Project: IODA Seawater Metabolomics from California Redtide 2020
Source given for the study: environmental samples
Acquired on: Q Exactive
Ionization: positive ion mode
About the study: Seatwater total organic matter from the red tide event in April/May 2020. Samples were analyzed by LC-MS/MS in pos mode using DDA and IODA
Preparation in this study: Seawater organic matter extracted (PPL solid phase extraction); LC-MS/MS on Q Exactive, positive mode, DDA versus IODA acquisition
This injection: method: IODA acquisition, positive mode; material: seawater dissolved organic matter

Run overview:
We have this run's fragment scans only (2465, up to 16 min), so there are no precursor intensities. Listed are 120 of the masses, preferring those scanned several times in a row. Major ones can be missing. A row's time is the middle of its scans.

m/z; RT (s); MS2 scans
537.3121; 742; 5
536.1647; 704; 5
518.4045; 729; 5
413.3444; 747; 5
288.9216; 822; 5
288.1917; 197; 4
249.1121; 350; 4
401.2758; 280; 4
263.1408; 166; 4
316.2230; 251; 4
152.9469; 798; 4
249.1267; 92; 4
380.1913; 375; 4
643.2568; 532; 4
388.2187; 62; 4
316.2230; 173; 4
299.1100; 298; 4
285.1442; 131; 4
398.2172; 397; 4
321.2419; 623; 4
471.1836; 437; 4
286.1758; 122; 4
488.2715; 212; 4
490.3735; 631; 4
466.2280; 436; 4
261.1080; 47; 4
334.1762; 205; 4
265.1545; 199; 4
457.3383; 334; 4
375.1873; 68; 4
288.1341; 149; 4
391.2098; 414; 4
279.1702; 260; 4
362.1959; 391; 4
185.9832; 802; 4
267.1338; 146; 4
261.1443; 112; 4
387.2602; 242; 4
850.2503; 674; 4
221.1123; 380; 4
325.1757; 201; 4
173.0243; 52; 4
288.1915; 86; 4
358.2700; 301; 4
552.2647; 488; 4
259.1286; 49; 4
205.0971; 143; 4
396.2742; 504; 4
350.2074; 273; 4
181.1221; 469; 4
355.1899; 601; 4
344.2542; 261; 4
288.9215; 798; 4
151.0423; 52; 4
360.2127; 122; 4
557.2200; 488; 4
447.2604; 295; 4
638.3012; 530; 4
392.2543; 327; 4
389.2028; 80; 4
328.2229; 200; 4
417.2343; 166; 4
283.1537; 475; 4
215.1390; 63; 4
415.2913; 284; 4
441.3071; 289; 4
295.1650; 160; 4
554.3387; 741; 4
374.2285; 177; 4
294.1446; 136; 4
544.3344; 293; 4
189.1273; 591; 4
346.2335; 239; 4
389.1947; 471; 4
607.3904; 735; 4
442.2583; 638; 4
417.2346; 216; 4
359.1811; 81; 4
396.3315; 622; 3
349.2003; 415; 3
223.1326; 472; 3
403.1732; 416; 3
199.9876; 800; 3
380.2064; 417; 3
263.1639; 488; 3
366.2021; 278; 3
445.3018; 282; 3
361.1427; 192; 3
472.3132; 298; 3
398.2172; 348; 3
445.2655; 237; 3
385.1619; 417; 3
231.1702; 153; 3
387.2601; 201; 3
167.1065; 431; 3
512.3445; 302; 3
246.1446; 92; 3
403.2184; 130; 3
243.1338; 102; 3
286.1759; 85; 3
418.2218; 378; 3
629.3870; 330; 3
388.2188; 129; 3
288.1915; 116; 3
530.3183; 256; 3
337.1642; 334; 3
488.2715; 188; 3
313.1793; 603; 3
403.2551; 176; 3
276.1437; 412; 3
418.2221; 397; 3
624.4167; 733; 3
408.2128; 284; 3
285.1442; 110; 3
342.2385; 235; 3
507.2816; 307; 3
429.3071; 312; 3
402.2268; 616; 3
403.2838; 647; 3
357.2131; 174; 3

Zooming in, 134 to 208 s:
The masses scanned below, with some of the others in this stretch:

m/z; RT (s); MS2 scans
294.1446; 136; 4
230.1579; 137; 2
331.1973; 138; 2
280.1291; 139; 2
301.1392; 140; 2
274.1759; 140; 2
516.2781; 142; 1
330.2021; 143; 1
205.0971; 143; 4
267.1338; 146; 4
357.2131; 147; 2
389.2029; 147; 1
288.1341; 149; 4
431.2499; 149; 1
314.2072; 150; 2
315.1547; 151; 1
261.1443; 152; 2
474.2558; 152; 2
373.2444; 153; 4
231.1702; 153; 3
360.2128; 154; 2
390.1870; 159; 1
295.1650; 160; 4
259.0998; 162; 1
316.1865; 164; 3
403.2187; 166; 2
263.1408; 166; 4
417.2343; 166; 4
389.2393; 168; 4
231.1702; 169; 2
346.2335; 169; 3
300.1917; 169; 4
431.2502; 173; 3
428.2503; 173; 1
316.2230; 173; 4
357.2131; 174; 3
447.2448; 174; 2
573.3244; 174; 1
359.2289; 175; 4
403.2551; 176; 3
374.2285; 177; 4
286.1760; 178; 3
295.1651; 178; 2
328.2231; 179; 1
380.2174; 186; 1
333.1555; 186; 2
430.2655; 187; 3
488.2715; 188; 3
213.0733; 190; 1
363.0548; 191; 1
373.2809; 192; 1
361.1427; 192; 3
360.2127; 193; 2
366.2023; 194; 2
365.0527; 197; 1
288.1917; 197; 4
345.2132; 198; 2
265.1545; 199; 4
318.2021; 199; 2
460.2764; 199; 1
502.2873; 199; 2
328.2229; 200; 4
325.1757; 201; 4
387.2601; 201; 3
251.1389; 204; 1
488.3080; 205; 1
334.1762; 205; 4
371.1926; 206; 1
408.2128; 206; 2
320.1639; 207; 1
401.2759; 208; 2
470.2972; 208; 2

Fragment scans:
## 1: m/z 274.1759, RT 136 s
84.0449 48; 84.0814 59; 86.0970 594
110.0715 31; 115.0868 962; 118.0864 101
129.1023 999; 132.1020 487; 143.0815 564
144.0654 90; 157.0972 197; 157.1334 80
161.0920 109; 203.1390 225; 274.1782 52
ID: Ion C12H24N3O4+, likely [M+H]+ of C12H23N3O4; structure open. Confidence 0.97.
Fragment ions: 84.0449 = C4H6NO+; 84.0814 = C5H10N+; 86.0970 = C5H12N+; 115.0868 = C5H11N2O+; 118.0864 = C5H12NO2+; 129.1023 = C6H13N2O+; 132.1020 = C6H14NO2+; 143.0815 = C6H11N2O2+; 144.0654 = C6H10NO3+; 157.0972 = C7H13N2O2+; 157.1334 = C8H17N2O+; 161.0920 = C6H13N2O3+; 203.1390 = C9H19N2O3+ (loss of C3H5NO); 274.1782 = C12H24N3O4+ (precursor)

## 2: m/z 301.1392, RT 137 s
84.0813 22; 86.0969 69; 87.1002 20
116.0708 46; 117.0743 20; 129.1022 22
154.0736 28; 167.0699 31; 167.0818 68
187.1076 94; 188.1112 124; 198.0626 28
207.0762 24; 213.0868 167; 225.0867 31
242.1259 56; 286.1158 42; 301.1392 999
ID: Tentative composition C13H21N2O6+. Confidence 0.61.
Fragment ions: 84.0813 = C5H10N+; 86.0969 = C5H12N+; 116.0708 = C5H10NO2+; 129.1022 = C6H13N2O+; 154.0736 = C7H10N2O2+•; 167.0699 = C9H11O3+; 167.0818 = C8H11N2O2+; 187.1076 = C8H15N2O3+; 207.0762 = C10H11N2O3+; 213.0868 = C9H13N2O4+ (loss of C4H8O2); 225.0867 = C10H13N2O4+ (loss of C3H8O2); 242.1259 = C11H18N2O4+•; 286.1158 = C12H18N2O6+•; 301.1392 = C13H21N2O6+ (precursor)

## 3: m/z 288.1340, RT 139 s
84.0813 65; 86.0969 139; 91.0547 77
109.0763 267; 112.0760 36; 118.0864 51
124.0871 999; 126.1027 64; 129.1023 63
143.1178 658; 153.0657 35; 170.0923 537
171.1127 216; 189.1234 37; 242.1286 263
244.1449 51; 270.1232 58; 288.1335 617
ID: The ion is C15H18N3O3+. Confidence 0.99. Class: Carboxylic acids and derivatives.
Fragment ions: 84.0813 = C5H10N+; 86.0969 = C5H12N+; 91.0547 = C7H7+; 109.0763 = C6H9N2+; 118.0864 = C5H12NO2+; 124.0871 = C6H10N3+; 126.1027 = C6H12N3+; 129.1023 = C6H13N2O+; 170.0923 = C7H12N3O2+; 242.1286 = C14H16N3O+ (loss of CH2O2); 244.1449 = C14H18N3O+ (loss of CO2); 270.1232 = C15H16N3O2+ (loss of H2O); 288.1335 = C15H18N3O3+ (precursor)

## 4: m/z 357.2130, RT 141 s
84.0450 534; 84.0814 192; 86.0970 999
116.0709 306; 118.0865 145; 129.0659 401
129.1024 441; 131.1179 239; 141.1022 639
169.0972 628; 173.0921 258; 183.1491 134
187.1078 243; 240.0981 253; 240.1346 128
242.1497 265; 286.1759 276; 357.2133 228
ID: Ion C16H29N4O5+, likely [M+H]+ of C16H28N4O5; structure open. Confidence 0.98. Class: Polypeptides.
Fragment ions: 84.0450 = C4H6NO+; 84.0814 = C5H10N+; 86.0970 = C5H12N+; 116.0709 = C5H10NO2+; 118.0865 = C5H12NO2+; 129.0659 = C5H9N2O2+; 129.1024 = C6H13N2O+; 131.1179 = C6H15N2O+; 141.1022 = C7H13N2O+; 169.0972 = C8H13N2O2+; 173.0921 = C7H13N2O3+; 183.1491 = C10H19N2O+; 187.1078 = C8H15N2O3+; 240.0981 = C10H14N3O4+; 240.1346 = C11H18N3O3+; 242.1497 = C11H20N3O3+; 286.1759 = C13H24N3O4+ (loss of C3H5NO); 357.2133 = C16H29N4O5+ (precursor)

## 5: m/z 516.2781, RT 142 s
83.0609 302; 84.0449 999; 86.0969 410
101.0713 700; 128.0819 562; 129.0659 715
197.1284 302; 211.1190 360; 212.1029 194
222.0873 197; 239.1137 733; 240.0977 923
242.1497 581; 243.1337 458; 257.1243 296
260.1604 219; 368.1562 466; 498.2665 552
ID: Ion C21H38N7O8+, likely [M+H]+ of C21H37N7O8; structure open. Confidence 0.98.
Candidates for C21H37N7O8 [M+H]+, with the chance of each: 7% CC(C)CC(NC(=O)C(CCC(N)=O)NC(=O)C(CCC(N)=O)NC(=O)C(N)CCC(N)=O)C(=O)O (in silico); 5% CCC(C)C(NC(=O)C(CCC(N)=O)NC(=O)C(CCC(N)=O)NC(=O)C(N)CCC(N)=O)C(=O)O (in silico); 88% none of these
Fragment ions: 83.0609 = C4H7N2+; 84.0449 = C4H6NO+; 86.0969 = C5H12N+; 101.0713 = C4H9N2O+; 128.0819 = C5H10N3O+; 129.0659 = C5H9N2O2+; 197.1284 = C10H17N2O2+; 211.1190 = C9H15N4O2+; 212.1029 = C9H14N3O3+; 222.0873 = C10H12N3O3+; 240.0977 = C10H14N3O4+; 242.1497 = C11H20N3O3+; 243.1337 = C11H19N2O4+; 260.1604 = C11H22N3O4+; 368.1562 = C15H22N5O6+; 498.2665 = C21H36N7O7+ (loss of H2O)

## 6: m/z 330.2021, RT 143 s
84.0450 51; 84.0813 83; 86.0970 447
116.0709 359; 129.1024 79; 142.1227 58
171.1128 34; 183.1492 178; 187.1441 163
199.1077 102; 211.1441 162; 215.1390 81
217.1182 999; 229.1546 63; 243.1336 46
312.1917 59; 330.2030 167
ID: Ion C15H28N3O5+, likely [M+H]+ of C15H27N3O5; structure open. Confidence 0.96. Class: Carboxylic acids and derivatives.
Fragment ions: 84.0450 = C4H6NO+; 84.0813 = C5H10N+; 86.0970 = C5H12N+; 116.0709 = C5H10NO2+; 129.1024 = C6H13N2O+; 142.1227 = C8H16NO+; 183.1492 = C10H19N2O+; 187.1441 = C9H19N2O2+; 199.1077 = C9H15N2O3+; 211.1441 = C11H19N2O2+; 215.1390 = C10H19N2O3+; 217.1182 = C9H17N2O4+; 229.1546 = C11H21N2O3+; 243.1336 = C11H19N2O4+ (loss of C4H9NO); 312.1917 = C15H26N3O4+ (loss of H2O); 330.2030 = C15H28N3O5+ (precursor)

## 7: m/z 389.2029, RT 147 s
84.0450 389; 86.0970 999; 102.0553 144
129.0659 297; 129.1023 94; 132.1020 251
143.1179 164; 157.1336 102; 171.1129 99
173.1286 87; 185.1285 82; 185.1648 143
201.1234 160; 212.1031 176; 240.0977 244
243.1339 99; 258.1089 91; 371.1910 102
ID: Ion C16H29N4O7+, likely [M+H]+ of C16H28N4O7; structure open. This scan alone may not settle the call. Confidence 0.89.
Fragment ions: 84.0450 = C4H6NO+; 86.0970 = C5H12N+; 102.0553 = C4H8NO2+; 129.0659 = C5H9N2O2+; 129.1023 = C6H13N2O+; 132.1020 = C6H14NO2+; 143.1179 = C7H15N2O+; 157.1336 = C8H17N2O+; 171.1129 = C8H15N2O2+; 173.1286 = C8H17N2O2+; 185.1285 = C9H17N2O2+; 185.1648 = C10H21N2O+; 201.1234 = C9H17N2O3+; 212.1031 = C9H14N3O3+; 240.0977 = C10H14N3O4+; 243.1339 = C11H19N2O4+; 258.1089 = C10H16N3O5+

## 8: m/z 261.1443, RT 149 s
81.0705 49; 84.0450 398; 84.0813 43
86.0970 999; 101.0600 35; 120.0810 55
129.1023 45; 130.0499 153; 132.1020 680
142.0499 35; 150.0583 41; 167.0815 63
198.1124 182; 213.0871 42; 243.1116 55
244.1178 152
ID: [M+H]+, C11H20N2O5, CC(C)CC(N=C(O)CCC(N)C(=O)O)C(=O)O, gamma-Glutamylleucine [level 2] No standard was run, so an isomer is possible.
Fragment ions: 84.0450 = C4H6NO+; 86.0970 = C5H12N+; 130.0499 = C5H8NO3+; 132.1020 = C6H14NO2+; 142.0499 = C6H8NO3+; 198.1124 = C10H16NO3+ (loss of CH5NO2); 244.1178 = C11H18NO5+ (loss of NH3)

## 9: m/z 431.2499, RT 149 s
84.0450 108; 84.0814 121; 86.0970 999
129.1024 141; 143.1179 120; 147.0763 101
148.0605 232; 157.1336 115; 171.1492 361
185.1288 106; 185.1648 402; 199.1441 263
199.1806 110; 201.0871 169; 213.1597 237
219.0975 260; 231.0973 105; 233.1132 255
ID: Ion C19H35N4O7+, likely [M+H]+ of C19H34N4O7; structure open. Confidence 0.93.
Fragment ions: 84.0450 = C4H6NO+; 84.0814 = C5H10N+; 86.0970 = C5H12N+; 129.1024 = C6H13N2O+; 143.1179 = C7H15N2O+; 147.0763 = C5H11N2O3+; 148.0605 = C5H10NO4+; 157.1336 = C8H17N2O+; 171.1492 = C9H19N2O+; 185.1288 = C9H17N2O2+; 185.1648 = C10H21N2O+; 199.1441 = C10H19N2O2+; 199.1806 = C11H23N2O+; 201.0871 = C8H13N2O4+; 213.1597 = C11H21N2O2+; 219.0975 = C8H15N2O5+; 231.0973 = C9H15N2O5+; 233.1132 = C9H17N2O5+

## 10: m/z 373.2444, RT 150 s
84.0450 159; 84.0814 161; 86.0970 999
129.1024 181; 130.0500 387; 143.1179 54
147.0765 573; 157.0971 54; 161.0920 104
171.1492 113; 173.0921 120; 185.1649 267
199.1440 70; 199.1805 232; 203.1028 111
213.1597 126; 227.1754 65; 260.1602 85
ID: Ion C17H33N4O5+, likely [M+H]+ of C17H32N4O5; structure open. Confidence 0.99.
Fragment ions: 84.0450 = C4H6NO+; 84.0814 = C5H10N+; 86.0970 = C5H12N+; 129.1024 = C6H13N2O+; 130.0500 = C5H8NO3+; 143.1179 = C7H15N2O+; 147.0765 = C5H11N2O3+; 157.0971 = C7H13N2O2+; 161.0920 = C6H13N2O3+; 171.1492 = C9H19N2O+; 173.0921 = C7H13N2O3+; 185.1649 = C10H21N2O+; 199.1440 = C10H19N2O2+; 199.1805 = C11H23N2O+; 203.1028 = C8H15N2O4+; 213.1597 = C11H21N2O2+; 227.1754 = C12H23N2O2+; 260.1602 = C11H22N3O4+

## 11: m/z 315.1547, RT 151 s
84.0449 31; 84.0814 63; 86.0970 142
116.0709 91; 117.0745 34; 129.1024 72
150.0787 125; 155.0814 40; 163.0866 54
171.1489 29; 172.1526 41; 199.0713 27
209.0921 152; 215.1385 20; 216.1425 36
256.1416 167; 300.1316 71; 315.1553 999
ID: Tentative composition C14H23N2O6+. Confidence 0.65.
Fragment ions: 84.0449 = C4H6NO+; 84.0814 = C5H10N+; 86.0970 = C5H12N+; 116.0709 = C5H10NO2+; 129.1024 = C6H13N2O+; 150.0787 = C8H10N2O+•; 155.0814 = C7H11N2O2+; 163.0866 = C9H11N2O+; 171.1489 = C9H19N2O+; 199.0713 = C8H11N2O4+; 209.0921 = C10H13N2O3+; 215.1385 = C10H19N2O3+; 256.1416 = C12H20N2O4+•; 300.1316 = C13H20N2O6+•; 315.1553 = C14H23N2O6+ (precursor)

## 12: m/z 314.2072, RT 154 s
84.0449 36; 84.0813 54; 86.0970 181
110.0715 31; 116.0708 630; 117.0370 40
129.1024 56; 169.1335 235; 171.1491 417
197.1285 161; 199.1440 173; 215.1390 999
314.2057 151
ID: Ion C15H28N3O4+, likely [M+H]+ of C15H27N3O4; structure open. Confidence 0.99. Class: Carboxylic acids and derivatives.
Fragment ions: 84.0813 = C5H10N+; 86.0970 = C5H12N+; 116.0708 = C5H10NO2+; 129.1024 = C6H13N2O+; 169.1335 = C9H17N2O+; 171.1491 = C9H19N2O+; 197.1285 = C10H17N2O2+; 199.1440 = C10H19N2O2+; 215.1390 = C10H19N2O3+ (loss of C5H9NO); 314.2057 = C15H28N3O4+ (precursor)

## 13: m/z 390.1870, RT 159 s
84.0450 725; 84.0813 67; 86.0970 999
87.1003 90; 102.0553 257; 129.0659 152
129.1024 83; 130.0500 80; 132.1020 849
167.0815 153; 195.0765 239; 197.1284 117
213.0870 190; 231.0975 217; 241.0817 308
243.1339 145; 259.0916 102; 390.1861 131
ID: Tentatively Glu-Glu-Leu, CC(C)CC(NC(=O)C(CCC(=O)O)NC(=O)C(N)CCC(=O)O)C(=O)O or a related isomer (C16H27N3O8, [M+H]+). Confidence 0.52. Class: Polypeptides.
Candidates for C16H27N3O8 [M+H]+, with the chance of each: 34% Glu-Glu-Leu, CC(C)CC(NC(=O)C(CCC(=O)O)NC(=O)C(N)CCC(=O)O)C(=O)O; 10% Glu-Glu-Ile, CCC(C)C(NC(=O)C(CCC(=O)O)NC(=O)C(N)CCC(=O)O)C(=O)O; 56% none of these
Fragment ions: 84.0450 = C4H6NO+; 84.0813 = C5H10N+; 86.0970 = C5H12N+; 102.0553 = C4H8NO2+; 129.0659 = C5H9N2O2+; 129.1024 = C6H13N2O+; 130.0500 = C5H8NO3+; 132.1020 = C6H14NO2+; 167.0815 = C8H11N2O2+; 195.0765 = C9H11N2O3+; 197.1284 = C10H17N2O2+; 213.0870 = C9H13N2O4+; 231.0975 = C9H15N2O5+; 241.0817 = C10H13N2O5+; 243.1339 = C11H19N2O4+; 390.1861 = C16H28N3O8+ (precursor)

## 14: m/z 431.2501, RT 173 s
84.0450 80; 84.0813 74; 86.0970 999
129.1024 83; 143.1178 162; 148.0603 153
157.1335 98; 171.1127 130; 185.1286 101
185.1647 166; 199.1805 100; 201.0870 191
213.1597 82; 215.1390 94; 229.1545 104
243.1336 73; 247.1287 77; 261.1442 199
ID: Ion C19H35N4O7+, likely [M+H]+ of C19H34N4O7; structure open. Confidence 0.94. Class: Polypeptides.
Fragment ions: 84.0450 = C4H6NO+; 84.0813 = C5H10N+; 86.0970 = C5H12N+; 129.1024 = C6H13N2O+; 143.1178 = C7H15N2O+; 148.0603 = C5H10NO4+; 157.1335 = C8H17N2O+; 171.1127 = C8H15N2O2+; 185.1286 = C9H17N2O2+; 185.1647 = C10H21N2O+; 199.1805 = C11H23N2O+; 201.0870 = C8H13N2O4+; 213.1597 = C11H21N2O2+; 215.1390 = C10H19N2O3+; 229.1545 = C11H21N2O3+; 243.1336 = C11H19N2O4+; 247.1287 = C10H19N2O5+; 261.1442 = C11H21N2O5+

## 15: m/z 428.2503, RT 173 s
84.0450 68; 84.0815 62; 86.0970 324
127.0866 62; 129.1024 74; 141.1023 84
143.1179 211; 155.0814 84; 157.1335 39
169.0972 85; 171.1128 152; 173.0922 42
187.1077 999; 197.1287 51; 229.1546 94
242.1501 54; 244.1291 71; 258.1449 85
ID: Tentative composition C19H34N5O6+. Confidence 0.65.
Fragment ions: 84.0450 = C4H6NO+; 84.0815 = C5H10N+; 86.0970 = C5H12N+; 127.0866 = C6H11N2O+; 129.1024 = C6H13N2O+; 141.1023 = C7H13N2O+; 143.1179 = C7H15N2O+; 155.0814 = C7H11N2O2+; 169.0972 = C8H13N2O2+; 171.1128 = C8H15N2O2+; 173.0922 = C7H13N2O3+; 187.1077 = C8H15N2O3+; 197.1287 = C10H17N2O2+; 229.1546 = C11H21N2O3+; 242.1501 = C11H20N3O3+; 244.1291 = C10H18N3O4+; 258.1449 = C11H20N3O4+

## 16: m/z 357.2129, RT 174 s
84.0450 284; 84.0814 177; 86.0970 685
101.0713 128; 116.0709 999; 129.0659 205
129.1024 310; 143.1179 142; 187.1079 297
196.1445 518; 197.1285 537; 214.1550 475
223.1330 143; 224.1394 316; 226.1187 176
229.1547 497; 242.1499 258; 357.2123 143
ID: Ion C16H29N4O5+, likely [M+H]+ of C16H28N4O5; structure open. Confidence 0.95. Class: Carboxylic acids and derivatives.
Candidates for C16H28N4O5 [M+H]+, with the chance of each: 46% Gln-Leu-Pro, CC(C)CC(NC(=O)C(N)CCC(N)=O)C(=O)N1CCCC1C(=O)O; 12% Gln-Ile-Pro, CCC(C)C(NC(=O)C(N)CCC(N)=O)C(=O)N1CCCC1C(=O)O; 42% none of these
Fragment ions: 84.0450 = C4H6NO+; 84.0814 = C5H10N+; 86.0970 = C5H12N+; 101.0713 = C4H9N2O+; 116.0709 = C5H10NO2+; 129.0659 = C5H9N2O2+; 129.1024 = C6H13N2O+; 143.1179 = C7H15N2O+; 187.1079 = C8H15N2O3+; 196.1445 = C10H18N3O+; 197.1285 = C10H17N2O2+; 214.1550 = C10H20N3O2+; 223.1330 = C13H19O3+; 224.1394 = C11H18N3O2+; 226.1187 = C10H16N3O3+; 229.1547 = C11H21N2O3+; 242.1499 = C11H20N3O3+; 357.2123 = C16H29N4O5+ (precursor)

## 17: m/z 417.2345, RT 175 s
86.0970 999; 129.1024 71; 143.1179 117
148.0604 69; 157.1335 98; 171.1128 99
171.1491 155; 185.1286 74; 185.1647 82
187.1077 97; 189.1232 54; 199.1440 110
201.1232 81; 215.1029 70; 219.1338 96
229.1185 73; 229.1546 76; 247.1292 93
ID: Ion C18H33N4O7+, likely [M+H]+ of C18H32N4O7; structure open. Confidence 0.95.
Fragment ions: 86.0970 = C5H12N+; 129.1024 = C6H13N2O+; 143.1179 = C7H15N2O+; 148.0604 = C5H10NO4+; 157.1335 = C8H17N2O+; 171.1128 = C8H15N2O2+; 171.1491 = C9H19N2O+; 185.1286 = C9H17N2O2+; 185.1647 = C10H21N2O+; 187.1077 = C8H15N2O3+; 189.1232 = C8H17N2O3+; 199.1440 = C10H19N2O2+; 201.1232 = C9H17N2O3+; 215.1029 = C9H15N2O4+; 219.1338 = C9H19N2O4+; 229.1185 = C10H17N2O4+; 229.1546 = C11H21N2O3+; 247.1292 = C10H19N2O5+

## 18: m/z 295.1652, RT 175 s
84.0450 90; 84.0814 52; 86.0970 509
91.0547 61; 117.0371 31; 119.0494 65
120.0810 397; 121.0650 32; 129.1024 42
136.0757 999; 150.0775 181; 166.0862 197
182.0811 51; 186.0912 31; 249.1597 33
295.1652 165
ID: Formula C15H22N2O4, ion [M+H]+. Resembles H-Tyr-Leu-OH (CC(C)CC(NC(=O)C(N)Cc1ccc(O)cc1)C(=O)O) but not peak for peak; possibly an isomer.
Fragment ions: 84.0450 = C4H6NO+; 84.0814 = C5H10N+; 86.0970 = C5H12N+; 91.0547 = C7H7+; 119.0494 = C8H7O+; 120.0810 = C8H10N+; 121.0650 = C8H9O+; 129.1024 = C6H13N2O+; 136.0757 = C8H10NO+; 166.0862 = C9H12NO2+; 249.1597 = C14H21N2O2+ (loss of CH2O2); 295.1652 = C15H23N2O4+ (precursor)

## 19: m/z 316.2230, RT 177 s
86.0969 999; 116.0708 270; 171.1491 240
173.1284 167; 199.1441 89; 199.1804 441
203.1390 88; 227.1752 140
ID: Ion C15H30N3O4+, likely [M+H]+ of C15H29N3O4; structure open. Confidence 0.99.
Candidates for C15H29N3O4 [M+H]+, with the chance of each: 14% Leu-Leu-Ala, CC(C)CC(N)C(=O)NC(CC(C)C)C(=O)NC(C)C(=O)O; 6% Leu-Ile-Ala, CCC(C)C(NC(=O)C(N)CC(C)C)C(=O)NC(C)C(=O)O; 5% Ile-Leu-Ala, CCC(C)C(N)C(=O)NC(CC(C)C)C(=O)NC(C)C(=O)O; 4% Ile-Ile-Ala, CCC(C)C(N)C(=O)NC(C(=O)NC(C)C(=O)O)C(C)CC; 71% none of these
Fragment ions: 86.0969 = C5H12N+; 116.0708 = C5H10NO2+; 171.1491 = C9H19N2O+; 173.1284 = C8H17N2O2+; 199.1441 = C10H19N2O2+; 199.1804 = C11H23N2O+; 203.1390 = C9H19N2O3+; 227.1752 = C12H23N2O2+ (loss of C3H7NO2)

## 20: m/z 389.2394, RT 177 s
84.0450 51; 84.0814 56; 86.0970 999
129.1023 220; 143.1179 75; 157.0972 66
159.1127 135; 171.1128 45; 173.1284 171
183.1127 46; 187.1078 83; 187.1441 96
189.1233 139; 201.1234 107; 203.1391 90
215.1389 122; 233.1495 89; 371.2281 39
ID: Ion C17H33N4O6+, likely [M+H]+ of C17H32N4O6; structure open. Confidence 0.95.
Fragment ions: 84.0450 = C4H6NO+; 84.0814 = C5H10N+; 86.0970 = C5H12N+; 129.1023 = C6H13N2O+; 143.1179 = C7H15N2O+; 157.0972 = C7H13N2O2+; 159.1127 = C7H15N2O2+; 171.1128 = C8H15N2O2+; 173.1284 = C8H17N2O2+; 183.1127 = C9H15N2O2+; 187.1078 = C8H15N2O3+; 187.1441 = C9H19N2O2+; 189.1233 = C8H17N2O3+; 201.1234 = C9H17N2O3+; 203.1391 = C9H19N2O3+; 215.1389 = C10H19N2O3+; 233.1495 = C10H21N2O4+

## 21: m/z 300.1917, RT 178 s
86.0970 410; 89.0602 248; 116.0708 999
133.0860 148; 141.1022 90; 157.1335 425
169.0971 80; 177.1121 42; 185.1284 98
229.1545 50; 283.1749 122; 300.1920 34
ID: Ion C14H26N3O4+, likely [M+H]+ of C14H25N3O4; structure open. Confidence 0.98.
Fragment ions: 86.0970 = C5H12N+; 116.0708 = C5H10NO2+; 141.1022 = C7H13N2O+; 157.1335 = C8H17N2O+; 169.0971 = C8H13N2O2+; 185.1284 = C9H17N2O2+; 229.1545 = C11H21N2O3+ (loss of C3H5NO); 300.1920 = C14H26N3O4+ (precursor)

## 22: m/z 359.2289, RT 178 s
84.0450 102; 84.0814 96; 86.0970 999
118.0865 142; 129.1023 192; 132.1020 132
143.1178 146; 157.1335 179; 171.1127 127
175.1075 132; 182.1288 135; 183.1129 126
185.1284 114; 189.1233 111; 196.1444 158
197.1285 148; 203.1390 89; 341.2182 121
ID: Ion C16H31N4O5+, likely [M+H]+ of C16H30N4O5; structure open. Confidence 0.87.
Fragment ions: 84.0450 = C4H6NO+; 84.0814 = C5H10N+; 86.0970 = C5H12N+; 118.0865 = C5H12NO2+; 129.1023 = C6H13N2O+; 132.1020 = C6H14NO2+; 143.1178 = C7H15N2O+; 157.1335 = C8H17N2O+; 171.1127 = C8H15N2O2+; 175.1075 = C7H15N2O3+; 182.1288 = C9H16N3O+; 183.1129 = C9H15N2O2+; 185.1284 = C9H17N2O2+; 189.1233 = C8H17N2O3+; 196.1444 = C10H18N3O+; 197.1285 = C10H17N2O2+; 203.1390 = C9H19N2O3+; 341.2182 = C16H29N4O4+ (loss of H2O)

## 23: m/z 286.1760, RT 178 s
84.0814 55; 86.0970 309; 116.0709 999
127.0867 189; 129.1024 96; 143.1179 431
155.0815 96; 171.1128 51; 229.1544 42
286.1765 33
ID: Ion C13H24N3O4+, likely [M+H]+ of C13H23N3O4; structure open. Confidence 0.99. Class: Carboxylic acids and derivatives.
Candidates for C13H23N3O4 [M+H]+, with the chance of each: 15% Gly-Leu-Pro, CC(C)CC(NC(=O)CN)C(=O)N1CCCC1C(=O)O; 5% Gly-Ile-Pro, CCC(C)C(NC(=O)CN)C(=O)N1CCCC1C(=O)O; 80% none of these
Fragment ions: 84.0814 = C5H10N+; 86.0970 = C5H12N+; 116.0709 = C5H10NO2+; 127.0867 = C6H11N2O+; 129.1024 = C6H13N2O+; 143.1179 = C7H15N2O+; 155.0815 = C7H11N2O2+; 171.1128 = C8H15N2O2+; 229.1544 = C11H21N2O3+ (loss of C2H3NO); 286.1765 = C13H24N3O4+ (precursor)

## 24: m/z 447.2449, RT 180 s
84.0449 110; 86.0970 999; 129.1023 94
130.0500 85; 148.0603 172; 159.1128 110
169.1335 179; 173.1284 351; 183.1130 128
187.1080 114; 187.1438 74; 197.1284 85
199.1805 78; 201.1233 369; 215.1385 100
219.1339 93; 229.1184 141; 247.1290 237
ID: Ion C19H35N4O8+, likely [M+H]+ of C19H34N4O8; structure open. Confidence 0.95.
Fragment ions: 84.0449 = C4H6NO+; 86.0970 = C5H12N+; 129.1023 = C6H13N2O+; 130.0500 = C5H8NO3+; 148.0603 = C5H10NO4+; 159.1128 = C7H15N2O2+; 169.1335 = C9H17N2O+; 173.1284 = C8H17N2O2+; 183.1130 = C9H15N2O2+; 187.1080 = C8H15N2O3+; 187.1438 = C9H19N2O2+; 197.1284 = C10H17N2O2+; 199.1805 = C11H23N2O+; 201.1233 = C9H17N2O3+; 215.1385 = C10H19N2O3+; 219.1339 = C9H19N2O4+; 229.1184 = C10H17N2O4+; 247.1290 = C10H19N2O5+

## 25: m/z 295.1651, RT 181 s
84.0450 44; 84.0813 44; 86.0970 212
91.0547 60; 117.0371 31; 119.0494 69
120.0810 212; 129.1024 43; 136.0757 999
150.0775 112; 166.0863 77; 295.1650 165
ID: [M+H]+ of C15H22N2O4. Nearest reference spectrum H-Tyr-Leu-OH, CC(C)CC(NC(=O)C(N)Cc1ccc(O)cc1)C(=O)O; the fit is partial, so an isomer is as likely. Belongs to Organic acids and derivatives / Carboxylic acids and derivatives.
Fragment ions: 84.0450 = C4H6NO+; 84.0813 = C5H10N+; 86.0970 = C5H12N+; 91.0547 = C7H7+; 119.0494 = C8H7O+; 120.0810 = C8H10N+; 129.1024 = C6H13N2O+; 136.0757 = C8H10NO+; 166.0863 = C9H12NO2+; 295.1650 = C15H23N2O4+ (precursor)

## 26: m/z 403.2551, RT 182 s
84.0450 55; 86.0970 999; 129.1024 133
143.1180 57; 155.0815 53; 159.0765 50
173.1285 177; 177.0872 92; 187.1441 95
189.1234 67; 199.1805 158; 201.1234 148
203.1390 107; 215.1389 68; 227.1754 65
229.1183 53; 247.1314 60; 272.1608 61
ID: Tentative composition C18H35N4O6+. Confidence 0.60.
Fragment ions: 84.0450 = C4H6NO+; 86.0970 = C5H12N+; 129.1024 = C6H13N2O+; 143.1180 = C7H15N2O+; 155.0815 = C7H11N2O2+; 159.0765 = C6H11N2O3+; 173.1285 = C8H17N2O2+; 177.0872 = C6H13N2O4+; 187.1441 = C9H19N2O2+; 189.1234 = C8H17N2O3+; 199.1805 = C11H23N2O+; 201.1234 = C9H17N2O3+; 203.1390 = C9H19N2O3+; 215.1389 = C10H19N2O3+; 227.1754 = C12H23N2O2+; 229.1183 = C10H17N2O4+; 272.1608 = C12H22N3O4+

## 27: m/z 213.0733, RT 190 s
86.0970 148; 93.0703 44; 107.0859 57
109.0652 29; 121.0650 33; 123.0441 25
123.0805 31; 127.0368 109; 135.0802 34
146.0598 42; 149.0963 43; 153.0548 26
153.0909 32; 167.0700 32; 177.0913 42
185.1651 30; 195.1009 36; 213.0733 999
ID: No confident match or formula.

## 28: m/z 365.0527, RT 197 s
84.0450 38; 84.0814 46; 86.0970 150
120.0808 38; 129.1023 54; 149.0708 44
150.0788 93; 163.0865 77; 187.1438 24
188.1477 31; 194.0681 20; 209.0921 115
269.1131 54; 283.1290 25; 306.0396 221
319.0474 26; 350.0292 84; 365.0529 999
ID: Tentative formulas, best first: C16H14ClN2O6+ 0.22; C15H14N2O7P+ 0.14. Mass differences fit CH2O2 to 319.0474. By mass alone: 129.1023 C6H13N2O+, 120.0808 C8H10N+, 86.0970 C5H12N+, 84.0814 C5H10N+, 84.0450 C4H6NO+.

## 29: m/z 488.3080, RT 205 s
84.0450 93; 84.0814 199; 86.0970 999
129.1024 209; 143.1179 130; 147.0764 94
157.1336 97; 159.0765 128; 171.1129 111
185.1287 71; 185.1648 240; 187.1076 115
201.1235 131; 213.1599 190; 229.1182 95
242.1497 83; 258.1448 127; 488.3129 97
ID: Ion C22H42N5O7+, likely [M+H]+ of C22H41N5O7; structure open. Confidence 0.80.
Fragment ions: 84.0450 = C4H6NO+; 84.0814 = C5H10N+; 86.0970 = C5H12N+; 129.1024 = C6H13N2O+; 143.1179 = C7H15N2O+; 147.0764 = C5H11N2O3+; 157.1336 = C8H17N2O+; 159.0765 = C6H11N2O3+; 171.1129 = C8H15N2O2+; 185.1287 = C9H17N2O2+; 185.1648 = C10H21N2O+; 187.1076 = C8H15N2O3+; 201.1235 = C9H17N2O3+; 213.1599 = C11H21N2O2+; 229.1182 = C10H17N2O4+; 242.1497 = C11H20N3O3+; 258.1448 = C11H20N3O4+; 488.3129 = C22H42N5O7+ (precursor)

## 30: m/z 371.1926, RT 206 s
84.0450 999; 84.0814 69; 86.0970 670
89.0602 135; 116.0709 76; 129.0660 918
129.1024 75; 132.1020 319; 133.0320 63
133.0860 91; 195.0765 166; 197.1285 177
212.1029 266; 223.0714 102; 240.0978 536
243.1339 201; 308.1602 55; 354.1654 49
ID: Ion C16H27N4O6+, likely [M+H]+ of C16H26N4O6; structure open. Confidence 0.81.
Candidates for C16H26N4O6 [M+H]+, with the chance of each: 9% CC(C)CC(NC(=O)C(CCC(N)=O)NC(=O)C1CCC(=O)N1)C(=O)O (in silico); 3% CCC(C)C(NC(=O)C(CCC(N)=O)NC(=O)C1CCC(=O)N1)C(=O)O (in silico); 88% none of these
Fragment ions: 84.0450 = C4H6NO+; 84.0814 = C5H10N+; 86.0970 = C5H12N+; 89.0602 = C4H9O2+; 116.0709 = C5H10NO2+; 129.0660 = C5H9N2O2+; 129.1024 = C6H13N2O+; 132.1020 = C6H14NO2+; 195.0765 = C9H11N2O3+; 197.1285 = C10H17N2O2+; 212.1029 = C9H14N3O3+; 223.0714 = C10H11N2O4+; 240.0978 = C10H14N3O4+; 243.1339 = C11H19N2O4+; 308.1602 = C15H22N3O4+ (loss of CH5NO2); 354.1654 = C16H24N3O6+ (loss of NH3)

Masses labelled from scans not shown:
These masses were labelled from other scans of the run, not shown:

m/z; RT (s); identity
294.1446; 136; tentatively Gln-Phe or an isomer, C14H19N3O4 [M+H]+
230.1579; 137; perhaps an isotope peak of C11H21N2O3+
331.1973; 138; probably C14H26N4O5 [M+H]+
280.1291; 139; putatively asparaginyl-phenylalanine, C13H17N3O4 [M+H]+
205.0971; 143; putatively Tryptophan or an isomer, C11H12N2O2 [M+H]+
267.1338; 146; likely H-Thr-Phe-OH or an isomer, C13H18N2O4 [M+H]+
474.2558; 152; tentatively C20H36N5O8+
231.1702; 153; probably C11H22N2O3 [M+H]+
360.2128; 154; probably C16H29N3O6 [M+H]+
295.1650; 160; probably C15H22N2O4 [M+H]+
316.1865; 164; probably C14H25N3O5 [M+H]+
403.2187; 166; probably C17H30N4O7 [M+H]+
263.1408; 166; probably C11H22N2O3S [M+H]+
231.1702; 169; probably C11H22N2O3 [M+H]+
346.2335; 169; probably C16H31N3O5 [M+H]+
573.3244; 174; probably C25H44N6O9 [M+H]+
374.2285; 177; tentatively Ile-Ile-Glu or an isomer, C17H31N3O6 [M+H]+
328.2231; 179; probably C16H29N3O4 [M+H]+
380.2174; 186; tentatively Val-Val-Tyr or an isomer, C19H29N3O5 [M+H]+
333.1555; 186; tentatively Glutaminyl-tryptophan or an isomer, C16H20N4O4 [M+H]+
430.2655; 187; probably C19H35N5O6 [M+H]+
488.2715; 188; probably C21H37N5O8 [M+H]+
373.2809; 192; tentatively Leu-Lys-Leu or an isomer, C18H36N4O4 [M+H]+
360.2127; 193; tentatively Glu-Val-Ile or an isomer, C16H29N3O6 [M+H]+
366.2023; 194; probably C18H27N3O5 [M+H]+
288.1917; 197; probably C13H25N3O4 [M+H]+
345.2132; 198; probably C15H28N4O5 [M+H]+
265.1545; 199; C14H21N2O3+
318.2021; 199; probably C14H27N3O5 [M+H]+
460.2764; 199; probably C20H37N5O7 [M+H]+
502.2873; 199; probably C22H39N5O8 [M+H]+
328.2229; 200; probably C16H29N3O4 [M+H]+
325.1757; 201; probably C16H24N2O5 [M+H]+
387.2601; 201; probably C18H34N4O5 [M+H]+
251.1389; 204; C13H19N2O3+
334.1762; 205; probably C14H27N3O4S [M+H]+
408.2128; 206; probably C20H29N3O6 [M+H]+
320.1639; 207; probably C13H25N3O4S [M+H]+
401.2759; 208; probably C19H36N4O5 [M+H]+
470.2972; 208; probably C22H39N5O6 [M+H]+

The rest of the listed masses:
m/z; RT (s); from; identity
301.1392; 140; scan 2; tentatively C13H21N2O6+
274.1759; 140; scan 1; probably C12H23N3O4 [M+H]+
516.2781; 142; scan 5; probably C21H37N7O8 [M+H]+
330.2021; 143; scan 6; probably C15H27N3O5 [M+H]+
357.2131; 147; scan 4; probably C16H28N4O5 [M+H]+
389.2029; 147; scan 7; probably C16H28N4O7 [M+H]+
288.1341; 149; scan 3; C15H18N3O3+
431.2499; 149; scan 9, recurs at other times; probably C19H34N4O7 [M+H]+ (perhaps background, or a peak's tail)
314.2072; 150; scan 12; probably C15H27N3O4 [M+H]+
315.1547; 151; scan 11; tentatively C14H23N2O6+
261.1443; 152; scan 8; putatively gamma-Glutamylleucine or an isomer, C11H20N2O5 [M+H]+
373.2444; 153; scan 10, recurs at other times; probably C17H32N4O5 [M+H]+ (perhaps background, or a peak's tail)
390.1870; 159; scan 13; tentatively Glu-Glu-Leu or an isomer, C16H27N3O8 [M+H]+
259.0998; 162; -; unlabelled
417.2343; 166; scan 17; probably C18H32N4O7 [M+H]+
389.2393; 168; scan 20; probably C17H32N4O6 [M+H]+
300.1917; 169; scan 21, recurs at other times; probably C14H25N3O4 [M+H]+ (perhaps background, or a peak's tail)
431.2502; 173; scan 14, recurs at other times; probably C19H34N4O7 [M+H]+ (perhaps background, or a peak's tail)
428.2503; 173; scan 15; tentatively C19H34N5O6+
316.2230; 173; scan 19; probably C15H29N3O4 [M+H]+
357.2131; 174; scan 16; probably C16H28N4O5 [M+H]+
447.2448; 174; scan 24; probably C19H34N4O8 [M+H]+
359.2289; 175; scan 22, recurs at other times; probably C16H30N4O5 [M+H]+ (perhaps background, or a peak's tail)
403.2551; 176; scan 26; tentatively C18H35N4O6+
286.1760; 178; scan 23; probably C13H23N3O4 [M+H]+
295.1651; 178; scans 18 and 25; tentatively H-Tyr-Leu-OH or an isomer, C15H22N2O4 [M+H]+
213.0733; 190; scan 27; unlabelled
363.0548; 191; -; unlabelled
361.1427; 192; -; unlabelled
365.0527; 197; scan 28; unlabelled
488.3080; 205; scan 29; probably C22H41N5O7 [M+H]+
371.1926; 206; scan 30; probably C16H26N4O6 [M+H]+